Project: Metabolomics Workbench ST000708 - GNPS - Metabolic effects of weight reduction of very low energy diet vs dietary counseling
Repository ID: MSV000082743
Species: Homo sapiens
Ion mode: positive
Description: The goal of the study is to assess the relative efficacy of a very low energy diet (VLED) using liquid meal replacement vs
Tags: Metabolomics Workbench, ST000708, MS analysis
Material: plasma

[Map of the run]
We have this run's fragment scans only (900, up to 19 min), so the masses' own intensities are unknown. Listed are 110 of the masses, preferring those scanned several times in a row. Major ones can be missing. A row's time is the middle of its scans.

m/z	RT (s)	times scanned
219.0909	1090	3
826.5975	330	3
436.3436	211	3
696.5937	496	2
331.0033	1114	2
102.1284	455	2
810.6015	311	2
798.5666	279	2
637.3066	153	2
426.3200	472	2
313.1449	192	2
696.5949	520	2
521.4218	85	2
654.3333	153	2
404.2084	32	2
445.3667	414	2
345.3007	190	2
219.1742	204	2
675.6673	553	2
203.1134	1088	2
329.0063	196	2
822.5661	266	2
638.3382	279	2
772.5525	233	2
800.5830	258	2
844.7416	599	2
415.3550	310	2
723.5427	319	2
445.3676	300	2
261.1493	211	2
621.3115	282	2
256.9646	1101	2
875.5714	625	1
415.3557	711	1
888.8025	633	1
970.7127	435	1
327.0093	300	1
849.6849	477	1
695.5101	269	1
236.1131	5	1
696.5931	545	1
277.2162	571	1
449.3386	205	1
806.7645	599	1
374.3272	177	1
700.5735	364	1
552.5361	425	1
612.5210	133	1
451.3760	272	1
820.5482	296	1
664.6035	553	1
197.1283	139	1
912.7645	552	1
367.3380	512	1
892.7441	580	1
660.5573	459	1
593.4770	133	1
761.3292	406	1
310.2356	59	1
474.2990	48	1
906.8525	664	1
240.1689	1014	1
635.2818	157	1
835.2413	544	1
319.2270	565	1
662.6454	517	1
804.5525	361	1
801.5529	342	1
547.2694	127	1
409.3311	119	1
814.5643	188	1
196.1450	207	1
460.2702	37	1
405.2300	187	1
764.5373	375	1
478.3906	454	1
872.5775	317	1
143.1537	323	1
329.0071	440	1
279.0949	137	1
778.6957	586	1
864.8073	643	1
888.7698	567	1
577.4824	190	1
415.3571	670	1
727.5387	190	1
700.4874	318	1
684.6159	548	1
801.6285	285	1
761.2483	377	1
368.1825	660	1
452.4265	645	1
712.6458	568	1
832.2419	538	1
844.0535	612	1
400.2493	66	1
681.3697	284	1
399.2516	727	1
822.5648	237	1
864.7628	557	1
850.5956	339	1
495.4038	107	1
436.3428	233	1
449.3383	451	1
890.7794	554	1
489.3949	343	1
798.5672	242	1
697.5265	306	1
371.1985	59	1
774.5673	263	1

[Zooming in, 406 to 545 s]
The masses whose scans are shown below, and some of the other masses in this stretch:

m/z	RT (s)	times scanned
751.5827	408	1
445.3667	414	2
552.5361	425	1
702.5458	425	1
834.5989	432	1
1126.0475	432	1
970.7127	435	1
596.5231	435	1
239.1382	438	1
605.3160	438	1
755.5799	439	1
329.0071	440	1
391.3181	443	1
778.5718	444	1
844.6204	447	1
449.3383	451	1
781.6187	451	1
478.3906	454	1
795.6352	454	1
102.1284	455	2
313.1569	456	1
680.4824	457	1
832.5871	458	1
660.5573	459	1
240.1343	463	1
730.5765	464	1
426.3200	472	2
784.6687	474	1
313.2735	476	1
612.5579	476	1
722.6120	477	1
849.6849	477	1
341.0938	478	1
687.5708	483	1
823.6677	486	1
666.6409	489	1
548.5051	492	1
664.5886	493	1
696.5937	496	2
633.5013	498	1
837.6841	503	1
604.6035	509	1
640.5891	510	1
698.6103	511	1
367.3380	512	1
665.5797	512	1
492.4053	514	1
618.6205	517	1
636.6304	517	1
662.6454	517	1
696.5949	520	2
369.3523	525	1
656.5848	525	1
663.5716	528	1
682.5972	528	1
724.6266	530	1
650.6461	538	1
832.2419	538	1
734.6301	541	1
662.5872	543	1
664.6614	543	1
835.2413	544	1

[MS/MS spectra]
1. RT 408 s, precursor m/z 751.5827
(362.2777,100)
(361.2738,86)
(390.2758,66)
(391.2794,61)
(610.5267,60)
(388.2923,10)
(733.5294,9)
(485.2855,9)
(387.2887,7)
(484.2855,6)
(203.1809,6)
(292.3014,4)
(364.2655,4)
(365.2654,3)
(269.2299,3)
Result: Tentative formulas, best first: C43H79N2O8+, score 0.10. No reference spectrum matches.

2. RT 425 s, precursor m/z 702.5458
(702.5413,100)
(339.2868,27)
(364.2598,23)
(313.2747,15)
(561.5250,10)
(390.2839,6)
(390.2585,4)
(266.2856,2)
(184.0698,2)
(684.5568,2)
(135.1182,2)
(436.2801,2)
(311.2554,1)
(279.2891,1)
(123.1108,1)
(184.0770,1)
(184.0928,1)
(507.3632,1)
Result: Ion formula C39H77NO7P+; adduct and structure open. Estimated probability 1.00.
Peak assignments:
702.5413: precursor
561.5250: C37H69O3+
436.2801: C21H43NO6P+
364.2598: C18H39NO4P+
313.2747: C19H37O3+
266.2856: C18H36N+

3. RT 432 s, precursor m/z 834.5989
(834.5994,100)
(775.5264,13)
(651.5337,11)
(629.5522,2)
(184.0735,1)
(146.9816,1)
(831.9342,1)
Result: Best ion formula, uncertain: C46H86NNaO8P+. Estimated probability 0.59. Class: Glycerophospholipids.
Peak assignments:
834.5994: precursor
775.5264: C43H77NaO8P+ (C3H9N lost)
146.9816: C2H5NaO4P+

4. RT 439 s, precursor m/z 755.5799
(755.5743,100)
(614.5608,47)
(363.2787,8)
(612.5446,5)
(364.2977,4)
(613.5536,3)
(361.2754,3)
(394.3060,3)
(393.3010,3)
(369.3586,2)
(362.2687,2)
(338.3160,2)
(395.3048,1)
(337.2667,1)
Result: Mass differences fit C2H8NO4P to 614.5608. Tentative formulas, best first: C42H79N2O9+, score 0.10. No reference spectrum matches.

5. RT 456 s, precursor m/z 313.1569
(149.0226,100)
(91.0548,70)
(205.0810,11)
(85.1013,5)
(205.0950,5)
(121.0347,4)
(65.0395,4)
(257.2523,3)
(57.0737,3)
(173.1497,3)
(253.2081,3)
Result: Small ions: 91.0548 C7H7+. Tentative formulas, best first: C18H21N2O3+, score 0.26. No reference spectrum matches.

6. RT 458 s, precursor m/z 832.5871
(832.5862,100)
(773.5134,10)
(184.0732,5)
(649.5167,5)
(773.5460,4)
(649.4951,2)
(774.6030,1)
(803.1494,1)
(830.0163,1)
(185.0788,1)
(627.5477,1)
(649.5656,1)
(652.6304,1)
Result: Likely formula C48H82NO8P ([M+H]+, ion C48H83NO8P+). Estimated probability 0.73.
Peak assignments:
832.5862: precursor
773.5460: C46H78O7P+ (C2H5NO lost)
773.5134: C45H74O8P+ (C3H9N lost)
184.0732: C5H15NO4P+

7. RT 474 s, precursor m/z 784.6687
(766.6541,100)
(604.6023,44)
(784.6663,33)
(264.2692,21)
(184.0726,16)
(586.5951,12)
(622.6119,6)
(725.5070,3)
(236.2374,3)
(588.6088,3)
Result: Likely formula C46H89NO8 ([M+H]+, ion C46H90NO8+). Estimated probability 1.00. Class: Sphingolipids.
Peak assignments:
784.6663: precursor
766.6541: C46H88NO7+ (H2O lost)
622.6119: C40H80NO3+
604.6023: C40H78NO2+
586.5951: C40H76NO+
264.2692: C18H34N+

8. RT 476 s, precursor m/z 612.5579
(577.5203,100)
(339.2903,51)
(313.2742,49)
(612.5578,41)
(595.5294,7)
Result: [M+NH4]+ of DG 16:0_18:1, C37H70O5 (rule-based lipid annotation).
Peak assignments:
612.5578: precursor
595.5294: C37H71O5+ (NH3 lost)
577.5203: C37H69O4+ (H2O + NH3 lost)
339.2903: C21H39O3+
313.2742: C19H37O3+

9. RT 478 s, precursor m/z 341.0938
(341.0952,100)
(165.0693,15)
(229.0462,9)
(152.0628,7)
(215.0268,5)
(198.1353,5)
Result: Likely formula C19H17O4P ([M+H]+, ion C19H18O4P+). Estimated probability 0.83.
Chance of each structure for C19H17O4P [M+H]+:
(4-methylphenyl) diphenyl phosphate, Cc1ccc(OP(=O)(Oc2ccccc2)Oc2ccccc2)cc1: 43%
Diphenylcresyl phosphate, Cc1ccccc1OP(=O)(Oc1ccccc1)Oc1ccccc1: 8%
not listed: 49%
Peak assignments:
341.0952: precursor
165.0693: C13H9+
152.0628: C12H8+•

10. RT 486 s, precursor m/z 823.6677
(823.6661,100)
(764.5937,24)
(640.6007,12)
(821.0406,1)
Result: Likely formula C46H93N2O6P ([M+Na]+, ion C46H93N2NaO6P+). Estimated probability 0.99.
Peak assignments:
823.6661: precursor
764.5937: C43H84NNaO6P+ (C3H9N lost)

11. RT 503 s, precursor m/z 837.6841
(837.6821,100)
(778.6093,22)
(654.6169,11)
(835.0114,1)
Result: Lipid SM 42:1;O2 (C47H95N2O6P, [M+Na]+); chains and positions are not fixed. Estimated probability 0.94.
Peak assignments:
837.6821: precursor
778.6093: C44H86NNaO6P+ (C3H9N lost)

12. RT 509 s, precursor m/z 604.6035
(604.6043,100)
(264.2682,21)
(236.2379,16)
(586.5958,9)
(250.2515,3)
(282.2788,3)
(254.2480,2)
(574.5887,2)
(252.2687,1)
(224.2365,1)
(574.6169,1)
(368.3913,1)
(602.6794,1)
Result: Ion formula C40H78NO2+; adduct and structure open. Estimated probability 0.99.
Peak assignments:
604.6043: precursor
586.5958: C40H76NO+ (H2O lost)
574.5887: C39H76NO+ (CH2O lost)
282.2788: C18H36NO+
264.2682: C18H34N+
254.2480: C16H32NO+
252.2687: C17H34N+
250.2515: C17H32N+
236.2379: C16H30N+
224.2365: C15H30N+

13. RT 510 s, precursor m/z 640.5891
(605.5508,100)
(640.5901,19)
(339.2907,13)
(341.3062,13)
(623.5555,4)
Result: Likely formula C39H74O5 ([M+NH4]+, ion C39H78NO5+). Estimated probability 1.00.
Peak assignments:
640.5901: precursor
605.5508: C39H73O4+ (H2O + NH3 lost)
341.3062: C21H41O3+
339.2907: C21H39O3+

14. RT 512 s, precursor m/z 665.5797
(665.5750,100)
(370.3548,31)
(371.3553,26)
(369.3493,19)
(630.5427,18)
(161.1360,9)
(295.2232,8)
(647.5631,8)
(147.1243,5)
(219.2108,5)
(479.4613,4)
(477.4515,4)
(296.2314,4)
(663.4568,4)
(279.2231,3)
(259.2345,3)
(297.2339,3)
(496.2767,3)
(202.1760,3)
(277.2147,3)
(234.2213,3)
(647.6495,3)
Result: Best ion formula, uncertain: C45H75O3+. The selected precursor is its M+2 isotope peak.

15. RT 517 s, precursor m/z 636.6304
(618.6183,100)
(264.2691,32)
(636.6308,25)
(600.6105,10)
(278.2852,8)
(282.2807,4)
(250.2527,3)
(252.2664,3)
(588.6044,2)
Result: Cer 18:1;O2/23:0, C41H81NO3, [M+H]+; ceramide by its class-specific fragments.
Peak assignments:
636.6308: precursor
618.6183: C41H80NO2+ (H2O lost)
600.6105: C41H78NO+ (2 H2O lost)
282.2807: C18H36NO+
278.2852: C19H36N+
264.2691: C18H34N+

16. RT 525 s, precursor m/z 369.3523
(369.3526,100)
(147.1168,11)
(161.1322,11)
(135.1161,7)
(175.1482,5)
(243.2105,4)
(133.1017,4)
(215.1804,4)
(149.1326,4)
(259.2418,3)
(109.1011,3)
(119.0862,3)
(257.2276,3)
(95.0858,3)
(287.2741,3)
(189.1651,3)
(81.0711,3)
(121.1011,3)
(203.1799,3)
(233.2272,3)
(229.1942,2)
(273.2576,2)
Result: Ion formula C27H45+; adduct and structure open. Possibly formed in the source. Estimated probability 1.00.
Peak assignments:
369.3526: precursor
287.2741: C21H35+ (C6H10 lost)
273.2576: C20H33+ (C7H12 lost)
259.2418: C19H31+
257.2276: C19H29+
243.2105: C18H27+
233.2272: C17H29+
229.1942: C17H25+
215.1804: C16H23+
203.1799: C15H23+
189.1651: C14H21+
175.1482: C13H19+
161.1322: C12H17+
149.1326: C11H17+
147.1168: C11H15+
135.1161: C10H15+
133.1017: C10H13+
121.1011: C9H13+
119.0862: C9H11+
109.1011: C8H13+
95.0858: C7H11+

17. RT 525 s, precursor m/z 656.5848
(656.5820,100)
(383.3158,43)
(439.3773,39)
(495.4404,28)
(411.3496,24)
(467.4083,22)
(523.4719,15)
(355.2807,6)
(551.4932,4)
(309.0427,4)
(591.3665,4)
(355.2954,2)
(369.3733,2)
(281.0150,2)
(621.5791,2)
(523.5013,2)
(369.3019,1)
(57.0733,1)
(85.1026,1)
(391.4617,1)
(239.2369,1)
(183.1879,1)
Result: [M+NH4]+ of TG 36:0, C39H74O6 (rule-based lipid annotation).
Peak assignments:
656.5820: precursor
523.4719: C33H63O4+
495.4404: C31H59O4+
467.4083: C29H55O4+
439.3773: C27H51O4+
411.3496: C25H47O4+
383.3158: C23H43O4+
369.3733: C24H49O2+

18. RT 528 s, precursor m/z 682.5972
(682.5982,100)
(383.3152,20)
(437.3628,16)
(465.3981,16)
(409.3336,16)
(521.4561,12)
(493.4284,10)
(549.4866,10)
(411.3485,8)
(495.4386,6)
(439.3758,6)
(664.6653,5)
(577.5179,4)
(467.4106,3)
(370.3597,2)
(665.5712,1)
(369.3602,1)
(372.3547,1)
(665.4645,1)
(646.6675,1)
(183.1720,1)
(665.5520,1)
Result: Level 3: TG 38:1 | C41H76O6 | [M+NH4]+.
Peak assignments:
682.5982: precursor
665.5712: C41H77O6+ (NH3 lost)
577.5179: C37H69O4+
549.4866: C35H65O4+
521.4561: C33H61O4+
495.4386: C31H59O4+
493.4284: C31H57O4+
467.4106: C29H55O4+
439.3758: C27H51O4+
437.3628: C27H49O4+
411.3485: C25H47O4+
409.3336: C25H45O4+
383.3152: C23H43O4+

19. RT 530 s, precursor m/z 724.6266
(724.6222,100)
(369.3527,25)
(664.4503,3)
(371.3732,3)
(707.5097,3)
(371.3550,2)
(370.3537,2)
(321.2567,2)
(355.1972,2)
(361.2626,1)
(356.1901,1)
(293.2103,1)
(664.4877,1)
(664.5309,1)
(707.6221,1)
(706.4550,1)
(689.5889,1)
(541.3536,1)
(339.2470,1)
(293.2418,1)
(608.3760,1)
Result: Best ion formula, uncertain: C47H82NO4+. Estimated probability 0.56.
Peak assignments:
724.6222: precursor
369.3527: C27H45+
321.2567: C24H33+
293.2103: C18H29O3+

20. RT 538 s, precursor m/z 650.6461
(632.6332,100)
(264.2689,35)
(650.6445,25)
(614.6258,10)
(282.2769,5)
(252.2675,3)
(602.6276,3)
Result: ceramide; Cer 18:1;O2/24:0; C42H83NO3; [M+H]+.
Peak assignments:
650.6445: precursor
632.6332: C42H82NO2+ (H2O lost)
614.6258: C42H80NO+ (2 H2O lost)
264.2689: C18H34N+

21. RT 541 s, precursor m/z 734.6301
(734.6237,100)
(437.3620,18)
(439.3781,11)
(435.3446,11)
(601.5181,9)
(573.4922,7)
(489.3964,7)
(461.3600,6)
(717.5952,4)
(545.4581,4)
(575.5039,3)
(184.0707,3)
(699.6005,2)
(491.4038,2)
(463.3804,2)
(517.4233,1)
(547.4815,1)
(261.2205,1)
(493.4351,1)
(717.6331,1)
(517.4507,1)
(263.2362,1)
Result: triacylglycerol; TG 42:3; C45H80O6; [M+NH4]+.
Peak assignments:
734.6237: precursor
601.5181: C39H69O4+
575.5039: C37H67O4+
545.4581: C35H61O4+
517.4233: C33H57O4+
489.3964: C31H53O4+
463.3804: C29H51O4+
461.3600: C29H49O4+
439.3781: C27H51O4+
437.3620: C27H49O4+
435.3446: C27H47O4+
263.2362: C18H31O+
261.2205: C18H29O+

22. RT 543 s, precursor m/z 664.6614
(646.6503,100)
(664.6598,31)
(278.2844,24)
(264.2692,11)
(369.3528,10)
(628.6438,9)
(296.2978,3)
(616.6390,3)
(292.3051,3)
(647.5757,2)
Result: Likely formula C43H85NO3 ([M+H]+, ion C43H86NO3+). Estimated probability 0.99. Class: Sphingolipids.
Peak assignments:
664.6598: precursor
646.6503: C43H84NO2+ (H2O lost)
278.2844: C19H36N+
264.2692: C18H34N+

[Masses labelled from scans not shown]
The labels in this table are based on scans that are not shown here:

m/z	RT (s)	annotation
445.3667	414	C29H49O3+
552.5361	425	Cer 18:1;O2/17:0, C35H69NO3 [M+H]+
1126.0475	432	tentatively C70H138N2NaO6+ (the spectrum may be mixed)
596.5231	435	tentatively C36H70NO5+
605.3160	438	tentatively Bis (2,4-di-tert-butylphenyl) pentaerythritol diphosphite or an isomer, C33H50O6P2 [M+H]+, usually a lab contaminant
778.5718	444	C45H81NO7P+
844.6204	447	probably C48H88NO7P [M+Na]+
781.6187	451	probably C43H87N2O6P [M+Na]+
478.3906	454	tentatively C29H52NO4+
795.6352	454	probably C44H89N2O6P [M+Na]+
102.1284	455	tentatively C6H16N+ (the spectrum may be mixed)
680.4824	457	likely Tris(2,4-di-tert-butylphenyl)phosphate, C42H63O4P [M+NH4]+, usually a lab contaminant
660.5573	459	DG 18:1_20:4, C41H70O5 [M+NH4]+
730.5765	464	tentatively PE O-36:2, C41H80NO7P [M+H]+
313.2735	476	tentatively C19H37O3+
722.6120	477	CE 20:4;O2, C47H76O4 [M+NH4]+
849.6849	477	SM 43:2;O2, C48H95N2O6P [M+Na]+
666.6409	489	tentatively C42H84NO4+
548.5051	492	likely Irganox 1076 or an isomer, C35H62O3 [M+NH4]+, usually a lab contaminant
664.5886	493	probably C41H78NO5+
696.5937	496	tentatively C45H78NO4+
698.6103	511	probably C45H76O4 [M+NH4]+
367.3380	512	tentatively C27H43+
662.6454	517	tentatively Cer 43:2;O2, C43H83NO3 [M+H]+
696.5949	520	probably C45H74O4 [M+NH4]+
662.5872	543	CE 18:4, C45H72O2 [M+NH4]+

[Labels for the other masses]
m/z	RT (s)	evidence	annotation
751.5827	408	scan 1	unknown
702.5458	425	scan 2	C39H77NO7P+
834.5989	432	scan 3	tentatively C46H86NNaO8P+
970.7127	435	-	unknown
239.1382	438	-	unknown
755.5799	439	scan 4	unknown
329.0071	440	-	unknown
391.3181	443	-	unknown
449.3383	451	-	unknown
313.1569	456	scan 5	unknown
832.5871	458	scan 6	probably C48H82NO8P [M+H]+
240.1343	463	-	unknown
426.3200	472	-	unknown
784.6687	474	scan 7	probably C46H89NO8 [M+H]+
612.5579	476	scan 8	DG 16:0_18:1, C37H70O5 [M+NH4]+
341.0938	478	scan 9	probably C19H17O4P [M+H]+
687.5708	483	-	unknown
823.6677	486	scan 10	probably C46H93N2O6P [M+Na]+
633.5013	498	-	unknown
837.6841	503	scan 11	SM 42:1;O2, C47H95N2O6P [M+Na]+
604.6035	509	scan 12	C40H78NO2+
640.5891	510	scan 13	probably C39H74O5 [M+NH4]+
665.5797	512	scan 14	perhaps an isotope peak of C45H75O3+
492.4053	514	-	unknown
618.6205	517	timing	probably [M+H-H2O]+ of the molecule that gives 636.6304 (Cer 18:1;O2/23:0)
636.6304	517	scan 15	Cer 18:1;O2/23:0, C41H81NO3 [M+H]+
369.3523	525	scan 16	C27H45+
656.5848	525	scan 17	TG 36:0, C39H74O6 [M+NH4]+
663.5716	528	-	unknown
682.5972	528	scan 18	TG 38:1, C41H76O6 [M+NH4]+
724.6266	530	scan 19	tentatively C47H82NO4+
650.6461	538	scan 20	Cer 18:1;O2/24:0, C42H83NO3 [M+H]+
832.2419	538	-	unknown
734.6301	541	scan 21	TG 42:3, C45H80O6 [M+NH4]+
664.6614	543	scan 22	probably C43H85NO3 [M+H]+
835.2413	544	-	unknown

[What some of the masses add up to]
- At 517 s, 2 masses probably come from one molecule, Cer 18:1;O2/23:0 (C41H81NO3): 636.6304 [M+H]+ and 618.6205 [M+H-H2O]+.